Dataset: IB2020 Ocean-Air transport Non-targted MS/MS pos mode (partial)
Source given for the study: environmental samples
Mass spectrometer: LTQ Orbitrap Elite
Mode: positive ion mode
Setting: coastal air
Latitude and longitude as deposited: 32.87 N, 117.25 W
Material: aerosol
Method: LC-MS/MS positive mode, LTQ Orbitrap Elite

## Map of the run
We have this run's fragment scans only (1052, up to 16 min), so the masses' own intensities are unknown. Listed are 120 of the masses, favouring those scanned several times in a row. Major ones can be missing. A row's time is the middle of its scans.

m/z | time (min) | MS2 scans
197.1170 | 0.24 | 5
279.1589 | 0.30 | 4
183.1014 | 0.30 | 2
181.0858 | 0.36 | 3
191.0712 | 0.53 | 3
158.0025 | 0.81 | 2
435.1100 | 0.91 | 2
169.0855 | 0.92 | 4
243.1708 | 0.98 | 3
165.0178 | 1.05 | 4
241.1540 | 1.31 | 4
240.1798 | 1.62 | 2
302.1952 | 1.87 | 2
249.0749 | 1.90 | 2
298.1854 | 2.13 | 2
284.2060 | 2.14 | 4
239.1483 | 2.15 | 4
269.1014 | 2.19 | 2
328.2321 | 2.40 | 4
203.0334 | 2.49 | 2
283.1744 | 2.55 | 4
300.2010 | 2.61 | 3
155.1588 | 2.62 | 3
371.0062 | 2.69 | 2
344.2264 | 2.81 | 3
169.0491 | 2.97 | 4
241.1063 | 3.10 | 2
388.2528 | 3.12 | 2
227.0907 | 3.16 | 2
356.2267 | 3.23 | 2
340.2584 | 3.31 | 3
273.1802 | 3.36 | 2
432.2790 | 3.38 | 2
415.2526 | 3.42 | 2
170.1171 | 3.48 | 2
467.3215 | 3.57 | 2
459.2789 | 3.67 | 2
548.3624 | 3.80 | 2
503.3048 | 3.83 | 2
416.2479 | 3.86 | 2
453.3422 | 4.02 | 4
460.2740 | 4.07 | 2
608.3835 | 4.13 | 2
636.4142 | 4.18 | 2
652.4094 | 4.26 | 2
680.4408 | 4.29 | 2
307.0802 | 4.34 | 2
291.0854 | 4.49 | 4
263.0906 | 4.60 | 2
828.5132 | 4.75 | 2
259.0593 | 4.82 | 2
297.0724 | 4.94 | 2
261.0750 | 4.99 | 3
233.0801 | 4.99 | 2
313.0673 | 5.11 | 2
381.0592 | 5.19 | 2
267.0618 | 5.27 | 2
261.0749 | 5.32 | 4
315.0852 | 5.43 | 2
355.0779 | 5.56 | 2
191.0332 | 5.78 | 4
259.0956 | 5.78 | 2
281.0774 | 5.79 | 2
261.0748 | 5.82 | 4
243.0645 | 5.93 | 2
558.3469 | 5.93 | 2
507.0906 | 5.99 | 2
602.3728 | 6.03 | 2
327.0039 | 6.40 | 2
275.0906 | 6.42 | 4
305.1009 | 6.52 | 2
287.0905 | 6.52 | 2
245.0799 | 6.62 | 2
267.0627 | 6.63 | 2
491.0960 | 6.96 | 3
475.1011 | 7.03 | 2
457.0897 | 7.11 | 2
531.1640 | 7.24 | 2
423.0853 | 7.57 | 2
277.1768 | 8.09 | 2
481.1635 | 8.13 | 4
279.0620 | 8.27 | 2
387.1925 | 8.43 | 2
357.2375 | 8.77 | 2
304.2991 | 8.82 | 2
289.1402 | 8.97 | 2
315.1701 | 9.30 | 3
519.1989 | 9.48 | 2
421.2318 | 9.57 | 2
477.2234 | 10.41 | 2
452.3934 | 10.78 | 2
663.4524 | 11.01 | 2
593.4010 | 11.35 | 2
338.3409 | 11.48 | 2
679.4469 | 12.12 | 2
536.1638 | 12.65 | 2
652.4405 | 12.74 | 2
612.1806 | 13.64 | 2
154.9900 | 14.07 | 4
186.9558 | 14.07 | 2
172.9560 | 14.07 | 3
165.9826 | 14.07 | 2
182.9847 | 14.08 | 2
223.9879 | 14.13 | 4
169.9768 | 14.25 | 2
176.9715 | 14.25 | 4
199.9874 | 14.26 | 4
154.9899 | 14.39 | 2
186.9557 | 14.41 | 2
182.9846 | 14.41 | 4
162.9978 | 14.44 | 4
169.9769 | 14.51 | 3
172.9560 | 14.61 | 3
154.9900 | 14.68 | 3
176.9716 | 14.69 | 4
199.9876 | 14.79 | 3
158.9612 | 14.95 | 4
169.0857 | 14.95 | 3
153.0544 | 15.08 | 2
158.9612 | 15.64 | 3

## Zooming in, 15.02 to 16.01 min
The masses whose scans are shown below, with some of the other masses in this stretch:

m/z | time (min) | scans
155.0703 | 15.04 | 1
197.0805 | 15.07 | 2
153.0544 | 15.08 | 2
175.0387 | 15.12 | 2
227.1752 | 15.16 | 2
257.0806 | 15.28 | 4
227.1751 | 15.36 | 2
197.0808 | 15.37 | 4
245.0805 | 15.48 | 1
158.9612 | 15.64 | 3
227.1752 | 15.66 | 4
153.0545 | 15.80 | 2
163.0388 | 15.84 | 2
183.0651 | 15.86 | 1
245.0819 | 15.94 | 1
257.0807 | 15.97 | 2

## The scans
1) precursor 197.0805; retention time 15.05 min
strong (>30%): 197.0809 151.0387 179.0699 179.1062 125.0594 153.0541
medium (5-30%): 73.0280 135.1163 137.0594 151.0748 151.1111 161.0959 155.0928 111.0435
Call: C10H13O4+; most likely C10H12O4 as [M+H]+. No structure assigned. (p = 0.96).
Assigned peaks:
  197.0809 = C10H13O4+ (precursor)
  179.0699 = C10H11O3+ loss of H2O
  153.0541 = C8H9O3+ loss of C2H4O
  151.0748 = C9H11O2+ loss of CH2O2
  151.0387 = C8H7O3+ loss of C2H6O
  137.0594 = C8H9O2+ loss of C2H4O2
  125.0594 = C7H9O2+ loss of C3H4O2
  111.0435 = C6H7O2+ loss of C4H6O2
  73.0280 = C3H5O2+
Chance of each structure for C10H12O4 [M+H]+:
  beta-Hydroxypropiovanillone, COc1cc(C(=O)CCO)ccc1O: 0.18
  2,4'-dihydroxy-3'-methoxypropiophenone, COc1cc(C(=O)C(C)O)ccc1O: 0.04
  something else: 0.78

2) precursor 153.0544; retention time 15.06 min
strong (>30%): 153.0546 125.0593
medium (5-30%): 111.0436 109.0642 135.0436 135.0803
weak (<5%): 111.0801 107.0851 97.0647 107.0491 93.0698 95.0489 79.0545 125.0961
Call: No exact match. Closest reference: 3,4-Dihydroxymandelic acid, O=C(O)C(O)c1ccc(O)c(O)c1 ([M+H-H2O]+ 167.0339), shifted by -13.9793 (+H2 -O). Ion formula C8H9O3+. The link is tentative.
Assigned peaks:
  153.0546 = C8H9O3+ (precursor)
  135.0436 = C8H7O2+ loss of H2O
  125.0593 = C7H9O2+ loss of CO
  111.0436 = C6H7O2+ loss of C2H2O
  107.0491 = C7H7O+ loss of CH2O2
  97.0647 = C6H9O+ loss of C2O2
  95.0489 = C6H7O+ loss of C2H2O2
  79.0545 = C6H7+ loss of C2H2O3

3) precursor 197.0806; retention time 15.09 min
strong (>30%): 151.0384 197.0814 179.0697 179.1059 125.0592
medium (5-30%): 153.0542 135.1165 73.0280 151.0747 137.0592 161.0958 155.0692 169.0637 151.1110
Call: C10H13O4+; most likely C10H12O4 as [M+H]+. No structure assigned. (p = 0.97).
Assigned peaks:
  197.0814 = C10H13O4+ (precursor)
  179.0697 = C10H11O3+ loss of H2O
  155.0692 = C8H11O3+ loss of C2H2O
  153.0542 = C8H9O3+ loss of C2H4O
  151.0747 = C9H11O2+ loss of CH2O2
  151.0384 = C8H7O3+ loss of C2H6O
  137.0592 = C8H9O2+ loss of C2H4O2
  125.0592 = C7H9O2+ loss of C3H4O2
  73.0280 = C3H5O2+
Chance of each structure for C10H12O4 [M+H]+:
  beta-Hydroxypropiovanillone, COc1cc(C(=O)CCO)ccc1O: 0.18
  2,4'-dihydroxy-3'-methoxypropiophenone, COc1cc(C(=O)C(C)O)ccc1O: 0.04
  something else: 0.78

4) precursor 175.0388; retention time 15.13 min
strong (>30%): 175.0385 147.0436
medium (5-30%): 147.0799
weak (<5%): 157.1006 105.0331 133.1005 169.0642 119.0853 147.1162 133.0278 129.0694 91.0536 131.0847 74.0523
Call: C10H7O3+; most likely C10H6O3 as [M+H]+. No structure assigned. (p = 0.81).
Assigned peaks:
  175.0385 = C10H7O3+ (precursor)
  147.0436 = C9H7O2+ loss of CO
  133.0278 = C8H5O2+ loss of C2H2O
  105.0331 = C7H5O+ loss of C3H2O2
  91.0536 = C7H7+ loss of C3O3
Chance of each structure for C10H6O3 [M+H]+:
  Lawsone, O=C1C=C(O)c2ccccc2C1=O: 0.20
  something else: 0.80

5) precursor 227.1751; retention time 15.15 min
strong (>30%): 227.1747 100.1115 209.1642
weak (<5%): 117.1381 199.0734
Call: Composition C12H23N2O2+; not identified further. (p = 1.00).
Assigned peaks:
  227.1747 = C12H23N2O2+ (precursor)
  209.1642 = C12H21N2O+ loss of H2O
  100.1115 = C6H14N+

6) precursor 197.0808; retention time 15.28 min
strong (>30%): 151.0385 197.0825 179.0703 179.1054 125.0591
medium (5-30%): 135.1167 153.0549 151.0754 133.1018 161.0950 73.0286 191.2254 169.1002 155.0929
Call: C10H13O4+; most likely C10H12O4 as [M+H]+. No structure assigned. (p = 0.96).
Assigned peaks:
  179.0703 = C10H11O3+ loss of H2O
  153.0549 = C8H9O3+ loss of C2H4O
  151.0754 = C9H11O2+ loss of CH2O2
  151.0385 = C8H7O3+ loss of C2H6O
  125.0591 = C7H9O2+ loss of C3H4O2
  73.0286 = C3H5O2+
Chance of each structure for C10H12O4 [M+H]+:
  beta-Hydroxypropiovanillone, COc1cc(C(=O)CCO)ccc1O: 0.18
  2,4'-dihydroxy-3'-methoxypropiophenone, COc1cc(C(=O)C(C)O)ccc1O: 0.04
  something else: 0.78

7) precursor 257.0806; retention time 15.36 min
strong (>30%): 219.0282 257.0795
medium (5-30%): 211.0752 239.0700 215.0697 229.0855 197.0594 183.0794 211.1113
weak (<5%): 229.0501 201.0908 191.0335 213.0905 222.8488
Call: Best ion formula, uncertain: C15H13O4+.

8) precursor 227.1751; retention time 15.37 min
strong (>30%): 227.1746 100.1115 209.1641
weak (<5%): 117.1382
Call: Composition C12H23N2O2+; not identified further. (p = 1.00).
Assigned peaks:
  227.1746 = C12H23N2O2+ (precursor)
  209.1641 = C12H21N2O+ loss of H2O
  100.1115 = C6H14N+

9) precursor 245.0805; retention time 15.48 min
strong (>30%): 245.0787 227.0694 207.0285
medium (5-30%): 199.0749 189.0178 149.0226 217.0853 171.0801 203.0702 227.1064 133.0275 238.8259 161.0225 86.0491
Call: Composition C14H13O4+; not identified further. (p = 0.97).
Assigned peaks:
  245.0787 = C14H13O4+ (precursor)
  227.0694 = C14H11O3+ loss of H2O
  217.0853 = C13H13O3+ loss of CO
  203.0702 = C12H11O3+ loss of C2H2O
  199.0749 = C13H11O2+ loss of CH2O2
  171.0801 = C12H11O+ loss of C2H2O3
  161.0225 = C9H5O3+ loss of C5H8O
  149.0226 = C8H5O3+ loss of C6H8O
  133.0275 = C8H5O2+

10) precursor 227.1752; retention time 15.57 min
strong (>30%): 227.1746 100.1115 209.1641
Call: Composition C12H23N2O2+; not identified further. (p = 1.00).
Assigned peaks:
  227.1746 = C12H23N2O2+ (precursor)
  209.1641 = C12H21N2O+ loss of H2O
  100.1115 = C6H14N+

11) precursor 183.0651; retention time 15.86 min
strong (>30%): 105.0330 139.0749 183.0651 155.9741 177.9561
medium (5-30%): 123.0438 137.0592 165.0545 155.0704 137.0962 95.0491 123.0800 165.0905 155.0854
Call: C9H11O4+; most likely C9H10O4 as [M+H]+. No structure assigned. (p = 0.76).
Assigned peaks:
  183.0651 = C9H11O4+ (precursor)
  165.0545 = C9H9O3+ loss of H2O
  155.0704 = C8H11O3+ loss of CO
  139.0749 = C8H11O2+ loss of CO2
  137.0592 = C8H9O2+ loss of CH2O2
  123.0438 = C7H7O2+ loss of C2H4O2
  105.0330 = C7H5O+ loss of C2H6O3
  95.0491 = C6H7O+ loss of C3H4O3

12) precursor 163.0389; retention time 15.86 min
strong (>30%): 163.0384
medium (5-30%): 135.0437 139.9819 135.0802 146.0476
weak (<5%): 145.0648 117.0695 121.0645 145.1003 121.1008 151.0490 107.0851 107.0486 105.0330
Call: Precursor loses CO to 135.0437. Fragments with one fitting formula: 107.0486 C7H7O+.

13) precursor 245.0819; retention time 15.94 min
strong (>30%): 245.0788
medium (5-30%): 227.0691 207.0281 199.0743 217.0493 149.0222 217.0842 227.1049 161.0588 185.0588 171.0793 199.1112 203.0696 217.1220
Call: Precursor loses C2H4 to 217.0493.

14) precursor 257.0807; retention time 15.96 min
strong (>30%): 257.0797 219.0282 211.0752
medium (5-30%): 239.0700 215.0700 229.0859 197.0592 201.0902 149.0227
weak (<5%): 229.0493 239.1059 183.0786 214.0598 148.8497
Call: Best ion formula, uncertain: C15H13O4+.

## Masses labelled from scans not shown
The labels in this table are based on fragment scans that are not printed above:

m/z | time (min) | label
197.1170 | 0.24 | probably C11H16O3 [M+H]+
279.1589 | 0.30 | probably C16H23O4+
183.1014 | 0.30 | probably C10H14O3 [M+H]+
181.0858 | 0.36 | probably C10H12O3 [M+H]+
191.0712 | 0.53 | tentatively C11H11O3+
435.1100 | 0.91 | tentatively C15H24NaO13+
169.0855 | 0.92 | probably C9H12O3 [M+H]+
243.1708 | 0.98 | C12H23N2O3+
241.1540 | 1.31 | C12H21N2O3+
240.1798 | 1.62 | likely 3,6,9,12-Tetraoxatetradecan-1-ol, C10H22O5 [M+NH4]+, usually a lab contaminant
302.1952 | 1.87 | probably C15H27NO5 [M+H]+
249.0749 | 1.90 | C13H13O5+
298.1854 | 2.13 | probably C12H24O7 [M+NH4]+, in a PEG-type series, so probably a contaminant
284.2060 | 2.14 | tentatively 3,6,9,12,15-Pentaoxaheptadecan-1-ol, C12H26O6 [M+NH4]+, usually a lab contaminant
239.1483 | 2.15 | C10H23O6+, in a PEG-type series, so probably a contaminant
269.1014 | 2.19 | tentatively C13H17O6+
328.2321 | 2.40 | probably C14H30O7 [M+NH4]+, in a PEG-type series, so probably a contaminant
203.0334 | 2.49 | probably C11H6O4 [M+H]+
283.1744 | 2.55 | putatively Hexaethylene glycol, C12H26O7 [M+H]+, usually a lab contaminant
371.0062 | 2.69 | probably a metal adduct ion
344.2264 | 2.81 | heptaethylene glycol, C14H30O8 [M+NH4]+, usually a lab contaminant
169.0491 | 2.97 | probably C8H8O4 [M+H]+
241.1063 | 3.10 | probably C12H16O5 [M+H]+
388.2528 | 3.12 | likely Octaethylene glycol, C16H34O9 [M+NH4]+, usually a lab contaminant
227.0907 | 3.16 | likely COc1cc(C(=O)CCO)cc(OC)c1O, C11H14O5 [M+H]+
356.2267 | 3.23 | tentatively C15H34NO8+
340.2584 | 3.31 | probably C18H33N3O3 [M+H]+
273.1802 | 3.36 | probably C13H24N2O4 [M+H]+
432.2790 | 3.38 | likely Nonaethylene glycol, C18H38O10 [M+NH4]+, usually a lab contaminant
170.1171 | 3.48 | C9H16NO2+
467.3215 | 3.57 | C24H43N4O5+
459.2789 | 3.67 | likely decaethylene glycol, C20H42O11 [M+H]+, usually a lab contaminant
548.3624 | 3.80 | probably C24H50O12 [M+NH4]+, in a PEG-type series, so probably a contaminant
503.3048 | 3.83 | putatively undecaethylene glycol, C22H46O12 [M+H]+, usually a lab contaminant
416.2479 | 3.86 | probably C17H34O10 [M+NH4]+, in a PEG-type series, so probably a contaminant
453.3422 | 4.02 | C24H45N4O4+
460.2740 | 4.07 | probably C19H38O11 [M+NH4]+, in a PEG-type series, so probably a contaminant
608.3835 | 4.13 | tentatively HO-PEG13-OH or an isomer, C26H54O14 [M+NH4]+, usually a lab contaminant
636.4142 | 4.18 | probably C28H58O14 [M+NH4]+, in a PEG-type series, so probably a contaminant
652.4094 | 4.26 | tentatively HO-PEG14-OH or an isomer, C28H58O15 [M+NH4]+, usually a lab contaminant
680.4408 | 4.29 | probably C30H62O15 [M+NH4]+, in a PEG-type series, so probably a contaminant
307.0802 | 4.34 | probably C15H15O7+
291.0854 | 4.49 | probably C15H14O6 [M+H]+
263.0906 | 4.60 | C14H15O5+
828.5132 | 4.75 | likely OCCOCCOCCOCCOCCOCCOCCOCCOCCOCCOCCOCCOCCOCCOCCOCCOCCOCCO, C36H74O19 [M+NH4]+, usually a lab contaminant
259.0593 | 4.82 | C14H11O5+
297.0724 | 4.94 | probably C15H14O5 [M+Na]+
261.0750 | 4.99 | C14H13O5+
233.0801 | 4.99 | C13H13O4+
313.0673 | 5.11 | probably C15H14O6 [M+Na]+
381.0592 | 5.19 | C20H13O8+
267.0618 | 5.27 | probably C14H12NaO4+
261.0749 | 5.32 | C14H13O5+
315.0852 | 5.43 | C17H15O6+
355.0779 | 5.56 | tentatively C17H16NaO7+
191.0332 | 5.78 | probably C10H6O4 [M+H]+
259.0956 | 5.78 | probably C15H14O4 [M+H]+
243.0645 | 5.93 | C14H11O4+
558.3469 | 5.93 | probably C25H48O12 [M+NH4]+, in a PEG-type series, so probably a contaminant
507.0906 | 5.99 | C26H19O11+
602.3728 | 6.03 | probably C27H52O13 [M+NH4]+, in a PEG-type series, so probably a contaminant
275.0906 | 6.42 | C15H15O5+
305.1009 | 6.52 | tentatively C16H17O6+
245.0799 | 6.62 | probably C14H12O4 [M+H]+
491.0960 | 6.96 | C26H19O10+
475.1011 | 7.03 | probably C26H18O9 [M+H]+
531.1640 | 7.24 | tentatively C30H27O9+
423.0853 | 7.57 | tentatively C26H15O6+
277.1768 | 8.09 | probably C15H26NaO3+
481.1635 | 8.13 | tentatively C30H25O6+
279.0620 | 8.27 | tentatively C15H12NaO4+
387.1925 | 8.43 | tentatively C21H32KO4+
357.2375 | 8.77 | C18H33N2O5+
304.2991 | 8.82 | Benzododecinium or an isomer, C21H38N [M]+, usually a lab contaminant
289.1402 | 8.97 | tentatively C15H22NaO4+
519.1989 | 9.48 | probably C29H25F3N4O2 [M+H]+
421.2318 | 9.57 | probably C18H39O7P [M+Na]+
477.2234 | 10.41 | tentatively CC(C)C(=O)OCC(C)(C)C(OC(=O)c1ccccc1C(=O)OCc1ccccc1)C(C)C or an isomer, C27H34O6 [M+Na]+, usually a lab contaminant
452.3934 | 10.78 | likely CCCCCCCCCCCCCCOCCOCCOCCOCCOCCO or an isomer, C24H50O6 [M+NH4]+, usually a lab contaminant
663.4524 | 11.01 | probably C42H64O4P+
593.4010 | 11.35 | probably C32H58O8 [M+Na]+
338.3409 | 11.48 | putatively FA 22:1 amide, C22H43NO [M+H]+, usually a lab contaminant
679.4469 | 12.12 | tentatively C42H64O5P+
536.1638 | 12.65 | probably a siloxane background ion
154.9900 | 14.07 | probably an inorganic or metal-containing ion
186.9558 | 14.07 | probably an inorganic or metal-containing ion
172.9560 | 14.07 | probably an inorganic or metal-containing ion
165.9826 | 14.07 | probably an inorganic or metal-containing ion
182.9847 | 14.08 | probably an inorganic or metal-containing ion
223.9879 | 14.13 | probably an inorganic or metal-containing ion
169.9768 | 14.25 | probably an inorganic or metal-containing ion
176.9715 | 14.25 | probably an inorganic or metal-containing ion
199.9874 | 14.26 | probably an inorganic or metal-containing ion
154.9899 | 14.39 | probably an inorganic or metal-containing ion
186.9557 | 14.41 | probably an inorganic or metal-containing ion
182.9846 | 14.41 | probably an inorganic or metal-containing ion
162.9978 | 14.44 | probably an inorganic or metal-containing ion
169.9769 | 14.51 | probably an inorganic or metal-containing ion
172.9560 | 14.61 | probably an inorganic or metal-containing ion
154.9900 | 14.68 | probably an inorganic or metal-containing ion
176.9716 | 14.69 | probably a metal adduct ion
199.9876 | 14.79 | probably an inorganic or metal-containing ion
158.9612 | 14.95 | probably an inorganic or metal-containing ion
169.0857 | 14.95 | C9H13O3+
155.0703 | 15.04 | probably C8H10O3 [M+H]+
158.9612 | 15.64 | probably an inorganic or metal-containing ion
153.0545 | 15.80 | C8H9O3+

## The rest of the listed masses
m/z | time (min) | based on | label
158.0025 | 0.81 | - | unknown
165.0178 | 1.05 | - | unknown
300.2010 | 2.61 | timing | probably [M+NH4]+ of the molecule that gives 283.1744 (putatively Hexaethylene glycol), usually a lab contaminant
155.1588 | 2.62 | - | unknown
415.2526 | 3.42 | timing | probably [M+H]+ of the molecule that gives 432.2790 (likely Nonaethylene glycol), usually a lab contaminant
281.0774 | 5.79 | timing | probably [M+Na]+ of the molecule that gives 259.0956 (C15H14O4)
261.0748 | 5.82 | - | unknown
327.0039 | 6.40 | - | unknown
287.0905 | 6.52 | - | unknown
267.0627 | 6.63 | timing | probably [M+Na]+ of the molecule that gives 245.0799 (C14H12O4)
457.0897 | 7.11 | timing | probably [M+H-H2O]+ of the molecule that gives 475.1011 (C26H18O9)
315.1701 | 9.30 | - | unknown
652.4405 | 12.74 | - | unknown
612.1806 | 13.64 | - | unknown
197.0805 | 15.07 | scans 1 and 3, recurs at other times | probably C10H12O4 [M+H]+ (perhaps background, or a peak's tail)
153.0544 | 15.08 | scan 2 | C8H9O3+
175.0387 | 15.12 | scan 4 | probably C10H6O3 [M+H]+
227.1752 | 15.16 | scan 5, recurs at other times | C12H23N2O2+ (perhaps background, or a peak's tail)
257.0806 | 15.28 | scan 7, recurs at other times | tentatively C15H13O4+ (perhaps background, or a peak's tail)
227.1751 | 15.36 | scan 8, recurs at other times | C12H23N2O2+ (perhaps background, or a peak's tail)
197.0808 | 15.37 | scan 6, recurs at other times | probably C10H12O4 [M+H]+ (perhaps background, or a peak's tail)
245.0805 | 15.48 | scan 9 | C14H13O4+
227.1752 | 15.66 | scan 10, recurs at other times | C12H23N2O2+ (perhaps background, or a peak's tail)
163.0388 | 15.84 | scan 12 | unknown
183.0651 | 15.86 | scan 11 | probably C9H10O4 [M+H]+
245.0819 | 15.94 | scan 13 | unknown
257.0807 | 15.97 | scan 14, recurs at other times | tentatively C15H13O4+ (perhaps background, or a peak's tail)

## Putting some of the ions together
- At 2.55 min, 2 masses probably come from one molecule, putatively Hexaethylene glycol (C12H26O7), usually a lab contaminant: 283.1744 [M+H]+ and 300.2010 [M+NH4]+.
- At 3.38 min, 2 masses probably come from one molecule, likely Nonaethylene glycol (C18H38O10), usually a lab contaminant: 432.2790 [M+NH4]+ and 415.2526 [M+H]+.
- At 5.78 min, 2 masses probably come from one molecule, C15H14O4: 259.0956 [M+H]+ and 281.0774 [M+Na]+.
- At 6.62 min, 2 masses probably come from one molecule, C14H12O4: 245.0799 [M+H]+ and 267.0627 [M+Na]+.
- At 7.03 min, 2 masses probably come from one molecule, C26H18O9: 475.1011 [M+H]+ and 457.0897 [M+H-H2O]+.